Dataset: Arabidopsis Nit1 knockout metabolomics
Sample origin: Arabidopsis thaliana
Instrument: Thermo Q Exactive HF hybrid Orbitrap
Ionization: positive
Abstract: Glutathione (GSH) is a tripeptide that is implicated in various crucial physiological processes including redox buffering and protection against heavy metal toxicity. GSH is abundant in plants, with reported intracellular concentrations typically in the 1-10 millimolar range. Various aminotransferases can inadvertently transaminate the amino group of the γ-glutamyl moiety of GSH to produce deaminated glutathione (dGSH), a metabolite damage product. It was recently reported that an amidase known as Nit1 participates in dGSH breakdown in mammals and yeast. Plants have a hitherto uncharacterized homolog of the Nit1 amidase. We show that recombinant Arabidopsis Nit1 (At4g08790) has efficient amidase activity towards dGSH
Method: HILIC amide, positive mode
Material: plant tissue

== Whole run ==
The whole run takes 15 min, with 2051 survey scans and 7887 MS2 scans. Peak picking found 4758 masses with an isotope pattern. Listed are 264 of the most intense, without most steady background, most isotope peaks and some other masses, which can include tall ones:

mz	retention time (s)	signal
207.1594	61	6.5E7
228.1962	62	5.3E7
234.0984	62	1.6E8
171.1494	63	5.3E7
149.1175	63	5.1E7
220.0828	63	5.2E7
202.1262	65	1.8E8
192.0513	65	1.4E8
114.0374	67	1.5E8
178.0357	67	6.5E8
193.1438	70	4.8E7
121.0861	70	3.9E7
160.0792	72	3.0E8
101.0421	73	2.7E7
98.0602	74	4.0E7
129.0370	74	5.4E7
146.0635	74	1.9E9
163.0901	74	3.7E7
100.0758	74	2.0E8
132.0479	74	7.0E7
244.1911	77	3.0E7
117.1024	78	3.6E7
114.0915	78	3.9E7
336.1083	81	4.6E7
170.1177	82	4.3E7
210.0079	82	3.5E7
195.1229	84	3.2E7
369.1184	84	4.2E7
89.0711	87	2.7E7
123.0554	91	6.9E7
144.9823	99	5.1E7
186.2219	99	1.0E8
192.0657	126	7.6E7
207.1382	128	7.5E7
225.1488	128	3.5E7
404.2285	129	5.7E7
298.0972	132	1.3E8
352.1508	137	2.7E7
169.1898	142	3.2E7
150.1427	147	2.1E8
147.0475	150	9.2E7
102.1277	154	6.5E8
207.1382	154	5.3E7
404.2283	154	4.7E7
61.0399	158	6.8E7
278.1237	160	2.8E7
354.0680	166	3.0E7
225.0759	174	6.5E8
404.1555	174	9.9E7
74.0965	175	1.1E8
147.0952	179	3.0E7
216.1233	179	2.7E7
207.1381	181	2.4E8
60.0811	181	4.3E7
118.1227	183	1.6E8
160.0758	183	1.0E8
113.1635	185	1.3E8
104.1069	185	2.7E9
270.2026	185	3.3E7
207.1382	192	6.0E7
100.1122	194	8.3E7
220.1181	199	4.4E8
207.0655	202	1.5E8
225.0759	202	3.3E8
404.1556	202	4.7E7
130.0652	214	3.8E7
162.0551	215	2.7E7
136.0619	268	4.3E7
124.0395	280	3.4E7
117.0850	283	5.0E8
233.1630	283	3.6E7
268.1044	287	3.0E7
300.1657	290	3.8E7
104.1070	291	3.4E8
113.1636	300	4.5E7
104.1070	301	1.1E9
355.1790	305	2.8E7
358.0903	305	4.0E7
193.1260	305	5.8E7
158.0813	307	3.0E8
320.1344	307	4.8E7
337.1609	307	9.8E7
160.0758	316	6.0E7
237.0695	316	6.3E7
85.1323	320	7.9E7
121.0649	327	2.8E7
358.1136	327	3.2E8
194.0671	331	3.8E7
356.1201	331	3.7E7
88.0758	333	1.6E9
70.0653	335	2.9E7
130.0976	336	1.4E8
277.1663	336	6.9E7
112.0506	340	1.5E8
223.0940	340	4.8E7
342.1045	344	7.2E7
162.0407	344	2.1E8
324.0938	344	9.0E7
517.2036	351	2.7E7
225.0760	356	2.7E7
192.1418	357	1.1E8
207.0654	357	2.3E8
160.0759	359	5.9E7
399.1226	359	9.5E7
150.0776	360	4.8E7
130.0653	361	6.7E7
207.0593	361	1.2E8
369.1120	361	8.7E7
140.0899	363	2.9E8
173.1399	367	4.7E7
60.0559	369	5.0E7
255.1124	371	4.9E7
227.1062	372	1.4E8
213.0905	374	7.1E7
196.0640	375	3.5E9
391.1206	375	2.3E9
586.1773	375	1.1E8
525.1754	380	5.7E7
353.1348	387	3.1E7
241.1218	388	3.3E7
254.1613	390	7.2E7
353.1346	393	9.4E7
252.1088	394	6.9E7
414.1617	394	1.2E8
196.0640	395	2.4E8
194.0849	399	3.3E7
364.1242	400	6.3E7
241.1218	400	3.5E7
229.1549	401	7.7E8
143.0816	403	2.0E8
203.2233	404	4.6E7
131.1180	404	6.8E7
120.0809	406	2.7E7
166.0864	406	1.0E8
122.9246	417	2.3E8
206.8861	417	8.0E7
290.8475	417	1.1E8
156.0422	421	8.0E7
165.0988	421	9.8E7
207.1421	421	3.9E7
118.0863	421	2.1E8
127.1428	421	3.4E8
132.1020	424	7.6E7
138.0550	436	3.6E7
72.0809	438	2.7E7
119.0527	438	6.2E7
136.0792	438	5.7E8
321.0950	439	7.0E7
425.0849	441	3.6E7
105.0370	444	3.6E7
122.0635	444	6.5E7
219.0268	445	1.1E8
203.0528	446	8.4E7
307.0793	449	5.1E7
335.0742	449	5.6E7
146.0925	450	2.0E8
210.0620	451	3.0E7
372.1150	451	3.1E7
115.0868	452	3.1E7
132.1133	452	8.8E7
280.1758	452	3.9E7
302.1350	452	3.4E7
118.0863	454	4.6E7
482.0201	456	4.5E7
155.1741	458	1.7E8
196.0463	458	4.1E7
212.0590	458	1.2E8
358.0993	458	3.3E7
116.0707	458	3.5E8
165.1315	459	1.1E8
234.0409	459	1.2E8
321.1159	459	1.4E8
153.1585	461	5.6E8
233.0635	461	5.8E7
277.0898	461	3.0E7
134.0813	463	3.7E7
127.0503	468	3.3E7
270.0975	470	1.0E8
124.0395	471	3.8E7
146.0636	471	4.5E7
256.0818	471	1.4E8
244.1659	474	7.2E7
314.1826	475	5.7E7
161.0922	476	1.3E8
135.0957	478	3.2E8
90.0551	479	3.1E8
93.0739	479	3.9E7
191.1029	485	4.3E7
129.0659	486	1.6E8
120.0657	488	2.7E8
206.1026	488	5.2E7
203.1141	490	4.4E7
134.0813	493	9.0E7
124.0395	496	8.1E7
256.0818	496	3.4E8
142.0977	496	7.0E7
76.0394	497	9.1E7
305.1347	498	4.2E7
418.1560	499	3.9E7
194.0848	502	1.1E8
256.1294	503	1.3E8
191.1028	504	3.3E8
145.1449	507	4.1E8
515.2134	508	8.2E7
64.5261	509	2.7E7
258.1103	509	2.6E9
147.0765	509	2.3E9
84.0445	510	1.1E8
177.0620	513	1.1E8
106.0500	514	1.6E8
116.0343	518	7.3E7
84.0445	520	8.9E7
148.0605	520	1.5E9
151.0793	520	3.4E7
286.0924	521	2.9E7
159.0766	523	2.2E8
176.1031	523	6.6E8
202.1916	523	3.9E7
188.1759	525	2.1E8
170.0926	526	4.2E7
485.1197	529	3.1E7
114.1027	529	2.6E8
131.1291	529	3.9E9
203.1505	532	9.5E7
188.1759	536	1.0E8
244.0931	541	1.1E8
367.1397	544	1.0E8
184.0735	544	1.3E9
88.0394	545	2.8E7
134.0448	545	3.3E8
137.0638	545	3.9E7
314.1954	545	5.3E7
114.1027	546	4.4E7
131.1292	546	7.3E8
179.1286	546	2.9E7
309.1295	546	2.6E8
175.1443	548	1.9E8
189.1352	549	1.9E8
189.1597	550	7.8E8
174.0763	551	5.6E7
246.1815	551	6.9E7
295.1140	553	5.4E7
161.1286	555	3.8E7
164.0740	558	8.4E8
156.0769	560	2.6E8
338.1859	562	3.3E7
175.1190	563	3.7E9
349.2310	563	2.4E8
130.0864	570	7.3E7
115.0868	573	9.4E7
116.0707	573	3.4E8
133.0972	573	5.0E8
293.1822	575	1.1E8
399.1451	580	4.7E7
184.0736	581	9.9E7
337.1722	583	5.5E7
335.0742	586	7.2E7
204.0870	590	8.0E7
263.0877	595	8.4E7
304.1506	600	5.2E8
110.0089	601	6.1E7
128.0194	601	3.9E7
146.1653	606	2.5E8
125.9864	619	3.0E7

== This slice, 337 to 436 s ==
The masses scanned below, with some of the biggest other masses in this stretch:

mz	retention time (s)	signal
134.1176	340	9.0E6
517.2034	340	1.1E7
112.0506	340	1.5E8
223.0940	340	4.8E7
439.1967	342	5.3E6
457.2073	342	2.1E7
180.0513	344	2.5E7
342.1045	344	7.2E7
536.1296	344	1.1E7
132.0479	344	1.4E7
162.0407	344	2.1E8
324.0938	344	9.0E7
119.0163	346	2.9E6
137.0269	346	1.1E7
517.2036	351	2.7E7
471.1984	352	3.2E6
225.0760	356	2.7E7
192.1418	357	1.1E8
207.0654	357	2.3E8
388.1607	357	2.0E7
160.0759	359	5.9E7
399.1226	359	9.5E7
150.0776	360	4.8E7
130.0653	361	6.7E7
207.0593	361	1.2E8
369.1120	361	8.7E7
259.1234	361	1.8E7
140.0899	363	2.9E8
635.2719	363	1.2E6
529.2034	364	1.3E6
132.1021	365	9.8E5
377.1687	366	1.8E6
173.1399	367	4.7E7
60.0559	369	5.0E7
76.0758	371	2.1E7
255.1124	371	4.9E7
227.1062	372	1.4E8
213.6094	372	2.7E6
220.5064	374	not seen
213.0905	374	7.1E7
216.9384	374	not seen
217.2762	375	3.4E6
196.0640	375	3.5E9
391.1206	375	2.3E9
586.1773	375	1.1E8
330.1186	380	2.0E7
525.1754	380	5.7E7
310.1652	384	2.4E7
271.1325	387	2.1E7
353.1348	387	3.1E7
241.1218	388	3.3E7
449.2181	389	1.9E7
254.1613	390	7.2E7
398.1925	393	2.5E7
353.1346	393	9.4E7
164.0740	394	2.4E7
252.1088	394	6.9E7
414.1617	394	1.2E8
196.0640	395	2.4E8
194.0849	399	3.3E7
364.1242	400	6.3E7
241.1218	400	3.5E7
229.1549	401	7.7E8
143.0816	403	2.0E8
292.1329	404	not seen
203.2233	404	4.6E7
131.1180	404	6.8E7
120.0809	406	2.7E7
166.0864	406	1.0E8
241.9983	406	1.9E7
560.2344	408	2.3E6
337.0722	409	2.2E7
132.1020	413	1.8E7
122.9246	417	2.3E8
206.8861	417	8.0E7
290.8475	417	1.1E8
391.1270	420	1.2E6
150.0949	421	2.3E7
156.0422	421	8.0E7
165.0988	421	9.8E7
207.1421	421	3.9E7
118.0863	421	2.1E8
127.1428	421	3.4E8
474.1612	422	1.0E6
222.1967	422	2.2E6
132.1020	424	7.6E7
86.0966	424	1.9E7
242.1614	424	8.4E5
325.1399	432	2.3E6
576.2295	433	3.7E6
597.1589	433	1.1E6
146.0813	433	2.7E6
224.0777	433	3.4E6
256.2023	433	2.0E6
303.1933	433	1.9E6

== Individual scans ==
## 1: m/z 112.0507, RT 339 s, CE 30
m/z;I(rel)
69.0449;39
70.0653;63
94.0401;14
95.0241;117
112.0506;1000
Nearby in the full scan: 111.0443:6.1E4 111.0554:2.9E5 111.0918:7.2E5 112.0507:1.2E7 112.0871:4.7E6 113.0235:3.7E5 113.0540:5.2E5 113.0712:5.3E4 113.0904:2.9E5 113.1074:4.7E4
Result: [M+H]+ of C4H5N3O; a weak lead is Cytosine, N=c1ccnc(O)[nH]1 or something close to it. Estimated probability 0.64. Likely class: Diazines.
Possible structures for C4H5N3O [M+H]+ (probability): Cytosine, N=c1ccnc(O)[nH]1 41%; other 59%
Assigned peaks: 69.0449 C3H5N2+ (loss of HNCO); 94.0401 C4H4N3+ (loss of H2O); 95.0241 C4H3N2O+ (loss of NH3); 112.0506 C4H6N3O+ precursor

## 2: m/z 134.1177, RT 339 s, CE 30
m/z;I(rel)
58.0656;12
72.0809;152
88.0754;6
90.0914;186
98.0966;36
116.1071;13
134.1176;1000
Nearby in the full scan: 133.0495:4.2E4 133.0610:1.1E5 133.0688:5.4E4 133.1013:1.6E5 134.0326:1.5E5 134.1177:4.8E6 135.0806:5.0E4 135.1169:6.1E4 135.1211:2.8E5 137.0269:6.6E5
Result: Composition C6H16NO2+; not identified further. Estimated probability 1.00.
Assigned peaks: 58.0656 C3H8N+ (loss of C3H8O2); 72.0809 C4H10N+ (loss of C2H6O2); 90.0914 C4H12NO+ (loss of C2H4O); 98.0966 C6H12N+ (loss of 2 H2O); 116.1071 C6H14NO+ (loss of H2O); 134.1176 C6H16NO2+ precursor

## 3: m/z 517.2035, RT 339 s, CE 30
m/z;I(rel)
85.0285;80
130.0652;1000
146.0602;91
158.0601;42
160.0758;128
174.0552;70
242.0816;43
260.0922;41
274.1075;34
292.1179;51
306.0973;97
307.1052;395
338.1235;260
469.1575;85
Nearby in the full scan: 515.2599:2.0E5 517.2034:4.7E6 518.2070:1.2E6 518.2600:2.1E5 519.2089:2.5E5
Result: [M+NH4]+ of C22H29NO12; a weak lead is O=C(O)Cc1cn(C2OC(CO)C(O)C(O)C2OC2OC(CO)C(O)C(O)C2O)c2ccccc12 or something close to it. Estimated probability 0.68.
Assigned peaks: 85.0285 C4H5O2+; 130.0652 C9H8N+; 146.0602 C9H8NO+; 158.0601 C10H8NO+; 160.0758 C10H10NO+; 174.0552 C10H8NO2+; 242.0816 C14H12NO3+; 260.0922 C14H14NO4+; 292.1179 C15H18NO5+; 306.0973 C15H16NO6+; 307.1052 C15H17NO6+•; 338.1235 C16H20NO7+

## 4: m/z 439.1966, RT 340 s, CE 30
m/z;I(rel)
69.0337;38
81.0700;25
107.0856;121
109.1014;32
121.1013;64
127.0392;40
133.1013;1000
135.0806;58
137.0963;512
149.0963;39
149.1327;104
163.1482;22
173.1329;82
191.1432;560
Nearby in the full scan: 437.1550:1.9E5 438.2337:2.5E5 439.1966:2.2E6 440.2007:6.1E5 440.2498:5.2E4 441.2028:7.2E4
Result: Composition C22H31O9+; not identified further. Estimated probability 0.94.
Assigned peaks: 107.0856 C8H11+; 121.1013 C9H13+; 127.0392 C6H7O3+; 133.1013 C10H13+; 135.0806 C9H11O+; 137.0963 C9H13O+; 149.1327 C11H17+; 173.1329 C13H17+; 191.1432 C13H19O+

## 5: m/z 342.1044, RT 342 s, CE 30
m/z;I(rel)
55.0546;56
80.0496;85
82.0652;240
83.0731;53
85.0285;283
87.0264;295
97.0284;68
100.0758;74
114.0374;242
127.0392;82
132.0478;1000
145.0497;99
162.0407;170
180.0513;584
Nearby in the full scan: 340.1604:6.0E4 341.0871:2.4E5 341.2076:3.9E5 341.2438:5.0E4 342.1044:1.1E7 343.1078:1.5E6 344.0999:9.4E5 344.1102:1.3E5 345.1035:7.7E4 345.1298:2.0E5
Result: [M+H]+ of C12H23NO6S2; best candidate, uncertain: 4-(methylthio)butyldesulfoglucosinolate, CSCCCCC(=NO)SC1OC(CO)C(O)C(O)C1O. Estimated probability 0.67.
Possible structures for C12H23NO6S2 [M+H]+ (probability): 4-(methylthio)butyldesulfoglucosinolate, CSCCCCC(=NO)SC1OC(CO)C(O)C(O)C1O 67%; other 33%
Assigned peaks: 55.0546 C4H7+; 80.0496 C5H6N+; 82.0652 C5H8N+; 85.0285 C4H5O2+; 87.0264 C4H7S+; 97.0284 C5H5O2+; 100.0758 C5H10NO+; 114.0374 C5H8NS+; 127.0392 C6H7O3+; 132.0478 C5H10NOS+; 145.0497 C6H9O4+; 162.0407 C6H12NS2+; 180.0513 C6H14NOS2+

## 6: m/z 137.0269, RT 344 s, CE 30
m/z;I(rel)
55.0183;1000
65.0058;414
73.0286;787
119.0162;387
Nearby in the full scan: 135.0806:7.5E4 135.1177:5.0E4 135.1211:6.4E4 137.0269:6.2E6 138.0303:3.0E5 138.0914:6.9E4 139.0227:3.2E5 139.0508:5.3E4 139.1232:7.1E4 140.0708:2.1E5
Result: [M+H]+ of C4H8O3S, probably 3-methylsulfinylpropanoic acid, C[S+]([O-])CCC(=O)O. Estimated probability 0.72.
Possible structures for C4H8O3S [M+H]+ (probability): 3-methylsulfinylpropanoic acid, C[S+]([O-])CCC(=O)O 72%; other 28%
Assigned peaks: 55.0183 C3H3O+; 65.0058 CH5OS+ (loss of C3H4O2); 73.0286 C3H5O2+ (loss of CH4OS); 119.0162 C4H7O2S+ (loss of H2O)

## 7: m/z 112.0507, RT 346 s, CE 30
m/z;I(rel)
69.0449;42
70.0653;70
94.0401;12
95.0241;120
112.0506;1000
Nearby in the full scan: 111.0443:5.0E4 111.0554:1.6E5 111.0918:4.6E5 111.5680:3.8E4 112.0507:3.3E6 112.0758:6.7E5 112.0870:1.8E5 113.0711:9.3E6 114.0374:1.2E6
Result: [M+H]+ of C4H5N3O; a weak lead is Cytosine, N=c1ccnc(O)[nH]1 or something close to it. Estimated probability 0.64.
Possible structures for C4H5N3O [M+H]+ (probability): Cytosine, N=c1ccnc(O)[nH]1 41%; other 59%
Assigned peaks: 69.0449 C3H5N2+ (loss of HNCO); 94.0401 C4H4N3+ (loss of H2O); 95.0241 C4H3N2O+ (loss of NH3); 112.0506 C4H6N3O+ precursor

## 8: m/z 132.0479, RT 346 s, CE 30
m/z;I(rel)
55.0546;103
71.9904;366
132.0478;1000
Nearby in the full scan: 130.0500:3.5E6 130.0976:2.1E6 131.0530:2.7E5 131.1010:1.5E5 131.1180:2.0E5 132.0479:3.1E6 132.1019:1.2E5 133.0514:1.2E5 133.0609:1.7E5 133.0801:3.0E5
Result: Appears at about the same time as scan 5, whose fragments include this mass, so it may be a piece formed before the scan. Going by this scan only: C5H10NOS+; most likely C5H9NOS as [M+H]+. No structure assigned. Estimated probability 0.85. Likely class: Isothiocyanates.
Possible structures for C5H9NOS [M+H]+ (probability): 4-isothiocyanatobutan-1-ol, OCCCCN=C=S 15%; 4-isothiocyanatobutan-2-ol, CC(O)CCN=C=S (in silico) 4%; other 81%
Assigned peaks: 55.0546 C4H7+ (loss of CH3NOS); 71.9904 C2H2NS+ (loss of C3H8O); 132.0478 C5H10NOS+ precursor

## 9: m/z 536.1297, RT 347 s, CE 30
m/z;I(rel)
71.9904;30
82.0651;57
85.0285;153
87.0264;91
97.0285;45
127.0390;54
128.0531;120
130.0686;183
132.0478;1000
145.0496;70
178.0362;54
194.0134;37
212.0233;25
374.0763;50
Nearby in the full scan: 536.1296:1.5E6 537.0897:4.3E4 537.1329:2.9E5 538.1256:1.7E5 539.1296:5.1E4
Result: C18H34NO11S3+; most likely C18H33NO11S3 as [M+H]+. No structure assigned. Estimated probability 0.73.
Assigned peaks: 82.0651 C5H8N+; 85.0285 C4H5O2+; 87.0264 C4H7S+; 97.0285 C5H5O2+; 127.0390 C6H7O3+; 128.0531 C6H10NS+; 130.0686 C6H12NS+; 132.0478 C5H10NOS+; 145.0496 C6H9O4+; 178.0362 C6H12NOS2+; 374.0763 C12H24NO6S3+

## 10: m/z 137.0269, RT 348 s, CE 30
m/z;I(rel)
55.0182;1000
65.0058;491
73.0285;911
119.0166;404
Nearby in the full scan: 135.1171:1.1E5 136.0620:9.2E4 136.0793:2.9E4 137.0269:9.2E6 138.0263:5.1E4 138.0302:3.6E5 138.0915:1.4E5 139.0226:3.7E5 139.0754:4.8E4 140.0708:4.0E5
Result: [M+H]+ of C4H8O3S, probably 3-methylsulfinylpropanoic acid, C[S+]([O-])CCC(=O)O. Estimated probability 0.72.
Possible structures for C4H8O3S [M+H]+ (probability): 3-methylsulfinylpropanoic acid, C[S+]([O-])CCC(=O)O 72%; other 28%
Assigned peaks: 55.0182 C3H3O+; 65.0058 CH5OS+ (loss of C3H4O2); 73.0285 C3H5O2+ (loss of CH4OS); 119.0166 C4H7O2S+ (loss of H2O)

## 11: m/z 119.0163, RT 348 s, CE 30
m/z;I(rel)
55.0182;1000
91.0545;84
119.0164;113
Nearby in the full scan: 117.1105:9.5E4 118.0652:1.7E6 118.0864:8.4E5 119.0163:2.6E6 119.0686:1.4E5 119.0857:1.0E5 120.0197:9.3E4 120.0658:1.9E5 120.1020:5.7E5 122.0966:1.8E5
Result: Appears at about the same time as scan 6, and the two masses fit one molecule, C4H8O3S, as [M+H]+ there and [M+H-H2O]+ here. That would make the ion C4H7O2S+.
Possible structures for C4H6O2S [M+H]+ (probability): methylsulfanyl prop-2-enoate, C=CC(=O)OSC 27%; sulfanylmethyl prop-2-enoate, C=CC(=O)OCS 11%; other 62%
Assigned peaks: 55.0182 C3H3O+ (loss of CH4OS); 119.0164 C4H7O2S+ precursor

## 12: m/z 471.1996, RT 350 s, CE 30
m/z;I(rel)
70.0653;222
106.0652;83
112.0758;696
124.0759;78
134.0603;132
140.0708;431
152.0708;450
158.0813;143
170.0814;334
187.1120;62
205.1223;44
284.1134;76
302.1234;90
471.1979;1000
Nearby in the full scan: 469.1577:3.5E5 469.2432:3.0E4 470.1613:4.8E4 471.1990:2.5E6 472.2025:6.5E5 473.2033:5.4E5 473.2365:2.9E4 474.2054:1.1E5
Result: Fragments with one fitting formula: 170.0814 C8H12NO3+, 158.0813 C7H12NO3+, 152.0708 C8H10NO2+, 140.0708 C7H10NO2+, 124.0759 C7H10NO+, 112.0758 C6H10NO+, 106.0652 C7H8N+, 70.0653 C4H8N+. Possible markers: 70.0653 (proline immonium).

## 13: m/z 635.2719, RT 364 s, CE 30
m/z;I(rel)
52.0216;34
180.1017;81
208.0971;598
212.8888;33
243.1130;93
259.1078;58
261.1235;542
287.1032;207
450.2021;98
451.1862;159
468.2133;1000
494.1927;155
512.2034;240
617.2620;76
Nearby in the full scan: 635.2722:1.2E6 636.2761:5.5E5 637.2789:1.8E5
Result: C33H39N4O9+; most likely C33H38N4O9 as [M+H]+. No structure assigned. Estimated probability 0.91.
Assigned peaks: 180.1017 C10H14NO2+; 208.0971 C11H14NO3+; 243.1130 C14H15N2O2+; 259.1078 C14H15N2O3+; 261.1235 C14H17N2O3+; 287.1032 C15H15N2O4+; 450.2021 C25H28N3O5+; 451.1862 C25H27N2O6+; 468.2133 C25H30N3O6+; 494.1927 C26H28N3O7+; 512.2034 C26H30N3O8+; 617.2620 C33H37N4O8+ (loss of H2O)

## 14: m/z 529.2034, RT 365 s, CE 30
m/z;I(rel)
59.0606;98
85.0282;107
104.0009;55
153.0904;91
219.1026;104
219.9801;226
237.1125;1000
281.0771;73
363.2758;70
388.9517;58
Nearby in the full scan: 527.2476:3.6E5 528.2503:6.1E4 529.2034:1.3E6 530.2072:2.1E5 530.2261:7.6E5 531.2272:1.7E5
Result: Fragments with one fitting formula: 85.0282 C4H5O2+, 59.0606 C2H7N2+.

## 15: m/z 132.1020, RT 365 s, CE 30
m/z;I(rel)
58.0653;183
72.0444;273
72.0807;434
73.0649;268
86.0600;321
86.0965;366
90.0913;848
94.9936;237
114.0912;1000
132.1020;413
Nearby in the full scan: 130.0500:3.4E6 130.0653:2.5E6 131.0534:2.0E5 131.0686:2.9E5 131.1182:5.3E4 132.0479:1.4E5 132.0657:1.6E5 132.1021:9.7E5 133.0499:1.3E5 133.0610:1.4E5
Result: C6H14NO2+; most likely C6H13NO2 as [M+H]+. No structure assigned. Estimated probability 0.96. Likely class: Carboxylic acids and derivatives.
Possible structures for C6H13NO2 [M+H]+ (probability): N-(4-hydroxybutyl)acetamide, CC(=O)NCCCCO 48%; other 52%
Assigned peaks: 58.0653 C3H8N+ (loss of C3H6O2); 72.0444 C3H6NO+ (loss of C3H8O); 72.0807 C4H10N+ (loss of C2H4O2); 73.0649 C4H9O+ (loss of C2H5NO); 86.0600 C4H8NO+ (loss of C2H6O); 86.0965 C5H12N+ (loss of CH2O2); 90.0913 C4H12NO+ (loss of C2H2O); 114.0912 C6H12NO+ (loss of H2O); 132.1020 C6H14NO2+ precursor

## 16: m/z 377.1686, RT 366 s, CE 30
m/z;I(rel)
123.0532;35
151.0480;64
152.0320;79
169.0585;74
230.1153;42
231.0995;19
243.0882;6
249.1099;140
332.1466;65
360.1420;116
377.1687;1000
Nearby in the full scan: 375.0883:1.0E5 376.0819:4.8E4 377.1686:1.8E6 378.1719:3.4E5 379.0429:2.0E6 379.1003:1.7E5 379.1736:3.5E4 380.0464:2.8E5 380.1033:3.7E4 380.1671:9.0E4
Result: C17H26N2NaO6+; most likely C17H26N2O6 as [M+Na]+. No structure assigned. Estimated probability 0.94.
Possible structures for C17H26N2O6 [M+Na]+ (probability): NC(=O)CCC(NC(=O)CC1CCC(=O)C1CC=CCCO)C(=O)O (in silico) 19%; other 81%
Assigned peaks: 123.0532 C4H8N2NaO+; 151.0480 C5H8N2NaO2+; 152.0320 C5H7NNaO3+; 169.0585 C5H10N2NaO3+; 230.1153 C12H17NNaO2+; 231.0995 C12H16NaO3+; 249.1099 C12H18NaO4+; 332.1466 C16H23NNaO5+ (loss of CH3NO); 360.1420 C17H23NNaO6+ (loss of NH3); 377.1687 C17H26N2NaO6+ precursor

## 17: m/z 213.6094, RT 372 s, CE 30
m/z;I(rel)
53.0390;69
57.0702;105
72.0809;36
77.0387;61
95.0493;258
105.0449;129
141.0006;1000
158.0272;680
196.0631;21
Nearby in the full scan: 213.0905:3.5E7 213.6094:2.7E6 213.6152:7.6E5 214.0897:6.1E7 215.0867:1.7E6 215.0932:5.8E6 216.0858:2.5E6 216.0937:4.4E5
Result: Not annotated. The spectrum may be mixed.

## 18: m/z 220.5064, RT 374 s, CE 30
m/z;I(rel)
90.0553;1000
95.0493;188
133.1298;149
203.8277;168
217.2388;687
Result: Unassigned.

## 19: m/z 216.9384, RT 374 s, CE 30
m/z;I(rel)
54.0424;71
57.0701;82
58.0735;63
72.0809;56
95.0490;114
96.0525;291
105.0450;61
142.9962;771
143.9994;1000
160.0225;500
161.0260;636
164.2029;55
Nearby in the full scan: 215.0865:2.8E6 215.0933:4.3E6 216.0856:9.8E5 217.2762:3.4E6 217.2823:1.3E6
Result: No annotation.

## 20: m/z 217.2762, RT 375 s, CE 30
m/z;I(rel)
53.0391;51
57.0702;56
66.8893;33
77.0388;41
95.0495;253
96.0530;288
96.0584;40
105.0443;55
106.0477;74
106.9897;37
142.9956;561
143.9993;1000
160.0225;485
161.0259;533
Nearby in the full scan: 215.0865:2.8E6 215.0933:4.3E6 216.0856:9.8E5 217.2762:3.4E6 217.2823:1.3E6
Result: No annotation.

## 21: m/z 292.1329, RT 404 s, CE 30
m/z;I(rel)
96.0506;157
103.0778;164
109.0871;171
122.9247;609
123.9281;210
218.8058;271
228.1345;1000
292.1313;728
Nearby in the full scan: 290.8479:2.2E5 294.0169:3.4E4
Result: Composition C11H22N3O4S+; not identified further. This scan alone may not settle the call.

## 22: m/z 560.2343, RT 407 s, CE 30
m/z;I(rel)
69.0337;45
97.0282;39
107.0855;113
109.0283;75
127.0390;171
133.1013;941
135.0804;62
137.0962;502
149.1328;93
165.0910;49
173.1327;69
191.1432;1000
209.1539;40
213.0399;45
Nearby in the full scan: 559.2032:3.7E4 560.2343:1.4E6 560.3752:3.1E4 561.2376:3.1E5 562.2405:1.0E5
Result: C25H38NO13+; most likely C25H34O13 as [M+NH4]+. No structure assigned. Estimated probability 0.99.
Possible structures for C25H34O13 [M+NH4]+ (probability): CC1=CC(=O)CC(C)(C)C1C=CC(C)OC1OC(COC(=O)CC(=O)O)C(O)C(OC(=O)CC(=O)O)C1O (in silico) 11%; other 89%
Assigned peaks: 69.0337 C4H5O+; 107.0855 C8H11+; 109.0283 C6H5O2+; 127.0390 C6H7O3+; 133.1013 C10H13+; 135.0804 C9H11O+; 137.0962 C9H13O+; 149.1328 C11H17+; 165.0910 C10H13O2+; 173.1327 C13H17+; 191.1432 C13H19O+; 213.0399 C9H9O6+

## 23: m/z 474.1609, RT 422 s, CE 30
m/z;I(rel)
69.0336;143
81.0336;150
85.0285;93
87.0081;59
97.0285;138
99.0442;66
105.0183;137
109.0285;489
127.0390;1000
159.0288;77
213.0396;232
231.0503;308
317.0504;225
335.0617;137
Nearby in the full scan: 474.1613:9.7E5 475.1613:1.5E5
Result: Composition C20H28NO12+; not identified further. Estimated probability 1.00.
Assigned peaks: 69.0336 C4H5O+; 81.0336 C5H5O+; 85.0285 C4H5O2+; 87.0081 C3H3O3+; 97.0285 C5H5O2+; 99.0442 C5H7O2+; 105.0183 C3H5O4+; 109.0285 C6H5O2+; 127.0390 C6H7O3+; 159.0288 C6H7O5+; 213.0396 C9H9O6+; 231.0503 C9H11O7+; 317.0504 C12H13O10+; 335.0617 C12H15O11+

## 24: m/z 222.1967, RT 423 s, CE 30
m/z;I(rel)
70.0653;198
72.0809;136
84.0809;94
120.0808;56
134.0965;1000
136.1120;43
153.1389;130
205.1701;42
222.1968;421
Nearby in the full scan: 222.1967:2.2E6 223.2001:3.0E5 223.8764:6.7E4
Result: C13H24N3+; most likely C13H23N3 as [M+H]+. No structure assigned. Estimated probability 0.94.
Assigned peaks: 70.0653 C4H8N+; 72.0809 C4H10N+; 84.0809 C5H10N+; 120.0808 C8H10N+; 134.0965 C9H12N+ (loss of C4H12N2); 136.1120 C9H14N+ (loss of C4H10N2); 153.1389 C9H17N2+ (loss of C4H7N); 205.1701 C13H21N2+ (loss of NH3); 222.1968 C13H24N3+ precursor

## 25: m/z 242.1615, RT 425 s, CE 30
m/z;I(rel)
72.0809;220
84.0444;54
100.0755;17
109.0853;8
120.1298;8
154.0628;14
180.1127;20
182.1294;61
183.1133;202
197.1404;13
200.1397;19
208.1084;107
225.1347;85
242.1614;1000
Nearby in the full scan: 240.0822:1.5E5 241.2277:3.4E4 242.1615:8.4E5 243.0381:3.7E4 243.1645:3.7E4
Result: C10H20N5O2+; most likely C10H19N5O2 as [M+H]+. No structure assigned. Estimated probability 0.85.
Assigned peaks: 72.0809 C4H10N+; 84.0444 C4H6NO+; 100.0755 C5H10NO+; 180.1127 C9H14N3O+ (loss of CH6N2O); 182.1294 C9H16N3O+ (loss of CH4N2O); 183.1133 C9H15N2O2+ (loss of CH5N3); 197.1404 C9H17N4O+ (loss of CH3NO); 200.1397 C9H18N3O2+ (loss of CH2N2); 225.1347 C10H17N4O2+ (loss of NH3); 242.1614 C10H20N5O2+ precursor

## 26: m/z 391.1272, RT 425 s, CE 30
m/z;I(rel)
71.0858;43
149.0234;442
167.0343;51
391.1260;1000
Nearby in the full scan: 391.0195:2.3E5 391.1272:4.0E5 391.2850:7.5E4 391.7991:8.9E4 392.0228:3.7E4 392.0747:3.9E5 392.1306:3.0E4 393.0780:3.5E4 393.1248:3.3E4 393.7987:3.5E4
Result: C17H24KN2O6+; most likely C17H24N2O6 as [M+K]+. No structure assigned. This ion alone may not settle the call. Estimated probability 0.70.
Assigned peaks: 71.0858 C5H11+; 149.0234 C8H5O3+; 167.0343 C8H7O4+; 391.1260 C17H24KN2O6+ precursor

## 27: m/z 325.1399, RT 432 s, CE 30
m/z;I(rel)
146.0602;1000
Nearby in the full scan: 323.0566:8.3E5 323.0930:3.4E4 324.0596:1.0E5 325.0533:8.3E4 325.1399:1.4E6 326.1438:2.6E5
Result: Composition C15H21N2O6+; not identified further. Estimated probability 0.98.
Assigned peaks: 146.0602 C9H8NO+

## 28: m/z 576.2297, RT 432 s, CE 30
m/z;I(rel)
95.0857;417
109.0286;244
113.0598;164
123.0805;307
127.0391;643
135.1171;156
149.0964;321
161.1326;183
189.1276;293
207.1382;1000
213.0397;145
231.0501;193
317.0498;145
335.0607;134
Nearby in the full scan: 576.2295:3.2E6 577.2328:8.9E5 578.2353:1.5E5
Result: C25H38NO14+; most likely C25H34O14 as [M+NH4]+. No structure assigned. Estimated probability 0.99.
Assigned peaks: 95.0857 C7H11+; 109.0286 C6H5O2+; 113.0598 C6H9O2+; 123.0805 C8H11O+; 127.0391 C6H7O3+; 135.1171 C10H15+; 149.0964 C10H13O+; 161.1326 C12H17+; 189.1276 C13H17O+; 207.1382 C13H19O2+; 213.0397 C9H9O6+; 231.0501 C9H11O7+; 317.0498 C12H13O10+; 335.0607 C12H15O11+

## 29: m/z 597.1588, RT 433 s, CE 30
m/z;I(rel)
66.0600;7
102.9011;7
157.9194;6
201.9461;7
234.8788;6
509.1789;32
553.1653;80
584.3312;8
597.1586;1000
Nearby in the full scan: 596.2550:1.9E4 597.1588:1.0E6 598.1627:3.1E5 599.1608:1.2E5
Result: Elutes with scan 28, and the two masses fit one molecule, C25H34O14, as [M+NH4]+ there and [M+K]+ here. From this scan alone: Tentative composition C28H30NaO13+. This scan alone may not settle the call.

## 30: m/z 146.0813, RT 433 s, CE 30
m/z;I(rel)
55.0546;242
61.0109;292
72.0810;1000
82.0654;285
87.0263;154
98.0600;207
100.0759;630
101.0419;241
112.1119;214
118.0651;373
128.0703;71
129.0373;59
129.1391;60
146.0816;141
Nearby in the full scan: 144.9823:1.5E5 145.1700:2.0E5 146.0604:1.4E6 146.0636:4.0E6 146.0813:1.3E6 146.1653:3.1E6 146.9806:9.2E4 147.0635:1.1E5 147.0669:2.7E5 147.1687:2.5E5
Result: C6H12NO3+; most likely C6H11NO3 as [M+H]+. No structure assigned. Estimated probability 0.95.
Assigned peaks: 55.0546 C4H7+ (loss of C2H5NO3); 72.0810 C4H10N+ (loss of C2H2O3); 82.0654 C5H8N+ (loss of CH2O2 + H2O); 98.0600 C5H8NO+ (loss of CH4O2); 100.0759 C5H10NO+ (loss of CH2O2); 128.0703 C6H10NO2+ (loss of H2O); 146.0816 C6H12NO3+ precursor

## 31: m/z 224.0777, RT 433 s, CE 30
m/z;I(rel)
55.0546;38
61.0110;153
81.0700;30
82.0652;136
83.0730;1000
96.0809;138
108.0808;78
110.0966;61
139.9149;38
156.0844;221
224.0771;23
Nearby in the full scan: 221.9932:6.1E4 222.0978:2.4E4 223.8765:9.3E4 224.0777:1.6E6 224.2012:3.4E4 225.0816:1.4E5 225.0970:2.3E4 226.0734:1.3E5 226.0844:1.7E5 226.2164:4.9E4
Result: Precursor ion composition C8H18NO2S2+; no structure assigned.
Assigned peaks: 61.0110 C2H5S+; 82.0652 C5H8N+; 96.0809 C6H10N+; 108.0808 C7H10N+; 110.0966 C7H12N+; 156.0844 C8H14NS+; 224.0771 C8H18NO2S2+ precursor

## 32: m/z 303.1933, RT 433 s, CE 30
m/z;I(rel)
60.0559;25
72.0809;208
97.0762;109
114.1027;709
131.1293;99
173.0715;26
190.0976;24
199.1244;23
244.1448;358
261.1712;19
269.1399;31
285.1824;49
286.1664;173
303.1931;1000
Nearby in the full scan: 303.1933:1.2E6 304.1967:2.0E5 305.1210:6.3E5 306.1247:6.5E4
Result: C15H23N6O+; most likely C15H22N6O as [M+H]+. No structure assigned. Estimated probability 0.83.
Assigned peaks: 72.0809 C4H10N+; 97.0762 C5H9N2+; 114.1027 C5H12N3+; 131.1293 C5H15N4+; 244.1448 C14H18N3O+ (loss of CH5N3); 285.1824 C15H21N6+ (loss of H2O); 286.1664 C15H20N5O+ (loss of NH3); 303.1931 C15H23N6O+ precursor

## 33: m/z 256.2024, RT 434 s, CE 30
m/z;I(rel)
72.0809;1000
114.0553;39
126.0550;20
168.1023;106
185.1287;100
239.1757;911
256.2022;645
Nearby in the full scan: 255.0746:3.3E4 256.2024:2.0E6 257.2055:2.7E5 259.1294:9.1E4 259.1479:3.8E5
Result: C13H26N3O2+; most likely C13H25N3O2 as [M+H]+. No structure assigned. Estimated probability 0.76.
Assigned peaks: 72.0809 C4H10N+; 168.1023 C9H14NO2+ (loss of C4H12N2); 185.1287 C9H17N2O2+ (loss of C4H9N); 239.1757 C13H23N2O2+ (loss of NH3); 256.2022 C13H26N3O2+ precursor

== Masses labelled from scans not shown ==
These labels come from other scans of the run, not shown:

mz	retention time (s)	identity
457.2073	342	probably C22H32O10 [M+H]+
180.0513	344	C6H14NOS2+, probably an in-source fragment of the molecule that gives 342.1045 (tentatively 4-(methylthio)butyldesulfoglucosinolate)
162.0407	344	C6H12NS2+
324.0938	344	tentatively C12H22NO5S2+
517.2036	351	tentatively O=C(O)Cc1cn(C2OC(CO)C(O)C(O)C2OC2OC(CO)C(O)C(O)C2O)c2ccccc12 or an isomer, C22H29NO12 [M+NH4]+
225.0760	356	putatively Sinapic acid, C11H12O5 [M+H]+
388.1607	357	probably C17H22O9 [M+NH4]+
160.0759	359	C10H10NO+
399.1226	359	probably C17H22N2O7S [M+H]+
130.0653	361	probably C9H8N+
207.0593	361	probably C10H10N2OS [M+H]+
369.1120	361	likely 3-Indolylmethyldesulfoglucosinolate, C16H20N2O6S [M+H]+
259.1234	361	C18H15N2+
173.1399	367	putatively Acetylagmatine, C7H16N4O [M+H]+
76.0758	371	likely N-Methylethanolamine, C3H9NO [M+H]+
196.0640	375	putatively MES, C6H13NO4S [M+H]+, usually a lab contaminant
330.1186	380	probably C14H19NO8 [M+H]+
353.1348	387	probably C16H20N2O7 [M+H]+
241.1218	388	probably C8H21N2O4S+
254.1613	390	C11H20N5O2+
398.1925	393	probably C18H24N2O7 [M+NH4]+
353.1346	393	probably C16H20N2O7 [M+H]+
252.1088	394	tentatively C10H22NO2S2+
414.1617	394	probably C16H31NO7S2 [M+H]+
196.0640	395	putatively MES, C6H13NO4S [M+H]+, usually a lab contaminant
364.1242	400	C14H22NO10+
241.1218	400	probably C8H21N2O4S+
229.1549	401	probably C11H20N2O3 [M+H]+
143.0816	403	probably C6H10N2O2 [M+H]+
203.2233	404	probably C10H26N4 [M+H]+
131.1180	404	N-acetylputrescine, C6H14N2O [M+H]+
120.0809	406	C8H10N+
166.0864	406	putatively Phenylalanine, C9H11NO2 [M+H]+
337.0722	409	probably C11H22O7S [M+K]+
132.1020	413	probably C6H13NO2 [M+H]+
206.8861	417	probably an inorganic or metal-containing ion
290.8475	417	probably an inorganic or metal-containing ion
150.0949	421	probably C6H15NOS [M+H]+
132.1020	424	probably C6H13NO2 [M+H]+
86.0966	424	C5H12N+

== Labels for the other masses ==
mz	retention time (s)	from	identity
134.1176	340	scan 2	C6H16NO2+
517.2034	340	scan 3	tentatively O=C(O)Cc1cn(C2OC(CO)C(O)C(O)C2OC2OC(CO)C(O)C(O)C2O)c2ccccc12 or an isomer, C22H29NO12 [M+NH4]+
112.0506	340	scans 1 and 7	tentatively Cytosine or an isomer, C4H5N3O [M+H]+
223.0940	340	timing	probably [2M+H]+ of the molecule that gives 112.0506 (tentatively Cytosine or an isomer)
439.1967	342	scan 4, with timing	probably [M+H-H2O]+ of the molecule that gives 457.2073 (C22H32O10)
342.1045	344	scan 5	tentatively 4-(methylthio)butyldesulfoglucosinolate, C12H23NO6S2 [M+H]+
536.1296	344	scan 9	probably C18H33NO11S3 [M+H]+
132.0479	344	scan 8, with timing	C5H10NOS+, probably an in-source fragment of the molecule that gives 342.1045 (tentatively 4-(methylthio)butyldesulfoglucosinolate)
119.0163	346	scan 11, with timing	probably [M+H-H2O]+ of the molecule that gives 137.0269 (likely 3-methylsulfinylpropanoic acid)
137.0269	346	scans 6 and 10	likely 3-methylsulfinylpropanoic acid, C4H8O3S [M+H]+
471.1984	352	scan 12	unlabelled
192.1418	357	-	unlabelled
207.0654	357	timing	probably [M+H-H2O]+ of the molecule that gives 225.0760 (putatively Sinapic acid)
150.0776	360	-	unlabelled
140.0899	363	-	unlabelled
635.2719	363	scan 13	probably C33H38N4O9 [M+H]+
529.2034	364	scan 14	unlabelled
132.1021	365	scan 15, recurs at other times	probably C6H13NO2 [M+H]+ (perhaps background, or a peak's tail)
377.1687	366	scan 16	probably C17H26N2O6 [M+Na]+
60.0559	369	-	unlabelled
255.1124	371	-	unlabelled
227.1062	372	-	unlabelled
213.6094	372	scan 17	unlabelled
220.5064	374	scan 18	unlabelled
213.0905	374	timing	probably [M+NH4]+ of the molecule that gives 196.0640 (putatively MES), usually a lab contaminant
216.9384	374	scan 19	unlabelled
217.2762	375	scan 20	unlabelled
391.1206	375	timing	probably [2M+H]+ of the molecule that gives 196.0640 (putatively MES), usually a lab contaminant
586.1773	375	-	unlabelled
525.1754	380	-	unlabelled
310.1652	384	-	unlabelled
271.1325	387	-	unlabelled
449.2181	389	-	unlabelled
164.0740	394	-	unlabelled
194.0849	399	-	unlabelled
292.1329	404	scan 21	probably C11H22N3O4S+ (not in the survey scan, so doubtful)
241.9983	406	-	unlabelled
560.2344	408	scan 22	probably C25H34O13 [M+NH4]+
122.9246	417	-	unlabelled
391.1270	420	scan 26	probably C17H24N2O6 [M+K]+
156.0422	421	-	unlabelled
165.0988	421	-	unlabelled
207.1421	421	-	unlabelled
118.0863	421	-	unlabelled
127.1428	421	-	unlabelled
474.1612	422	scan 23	C20H28NO12+
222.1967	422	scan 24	probably C13H23N3 [M+H]+
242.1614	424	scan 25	probably C10H19N5O2 [M+H]+
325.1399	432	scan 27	C15H21N2O6+
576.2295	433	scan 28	probably C25H34O14 [M+NH4]+
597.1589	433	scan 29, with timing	tentatively C28H30NaO13+, though it may just be [M+K]+ of the molecule that gives 576.2295 (C25H34O14)
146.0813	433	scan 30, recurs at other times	probably C6H11NO3 [M+H]+ (perhaps background, or a peak's tail)
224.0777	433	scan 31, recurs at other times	C8H18NO2S2+ (perhaps background, or a peak's tail)
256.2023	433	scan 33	probably C13H25N3O2 [M+H]+
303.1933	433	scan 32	probably C15H22N6O [M+H]+

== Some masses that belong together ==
- At 340 s, 2 masses probably come from one molecule, tentatively Cytosine or an isomer (C4H5N3O): 112.0506 [M+H]+ and 223.0940 [2M+H]+.
- At 342 s, 2 masses probably come from one molecule, C22H32O10: 457.2073 [M+H]+ and 439.1967 [M+H-H2O]+.
- At 344 s, 3 masses probably come from one molecule, tentatively 4-(methylthio)butyldesulfoglucosinolate (C12H23NO6S2): 342.1045 [M+H]+, 132.0479 fragment and 180.0513 fragment.
- At 346 s, 2 masses probably come from one molecule, likely 3-methylsulfinylpropanoic acid (C4H8O3S): 137.0269 [M+H]+ and 119.0163 [M+H-H2O]+.
- At 356 s, 2 masses probably come from one molecule, putatively Sinapic acid (C11H12O5): 225.0760 [M+H]+ and 207.0654 [M+H-H2O]+.
- At 375 s, 3 masses probably come from one molecule, putatively MES (C6H13NO4S), usually a lab contaminant: 196.0640 [M+H]+, 213.0905 [M+NH4]+ and 391.1206 [2M+H]+.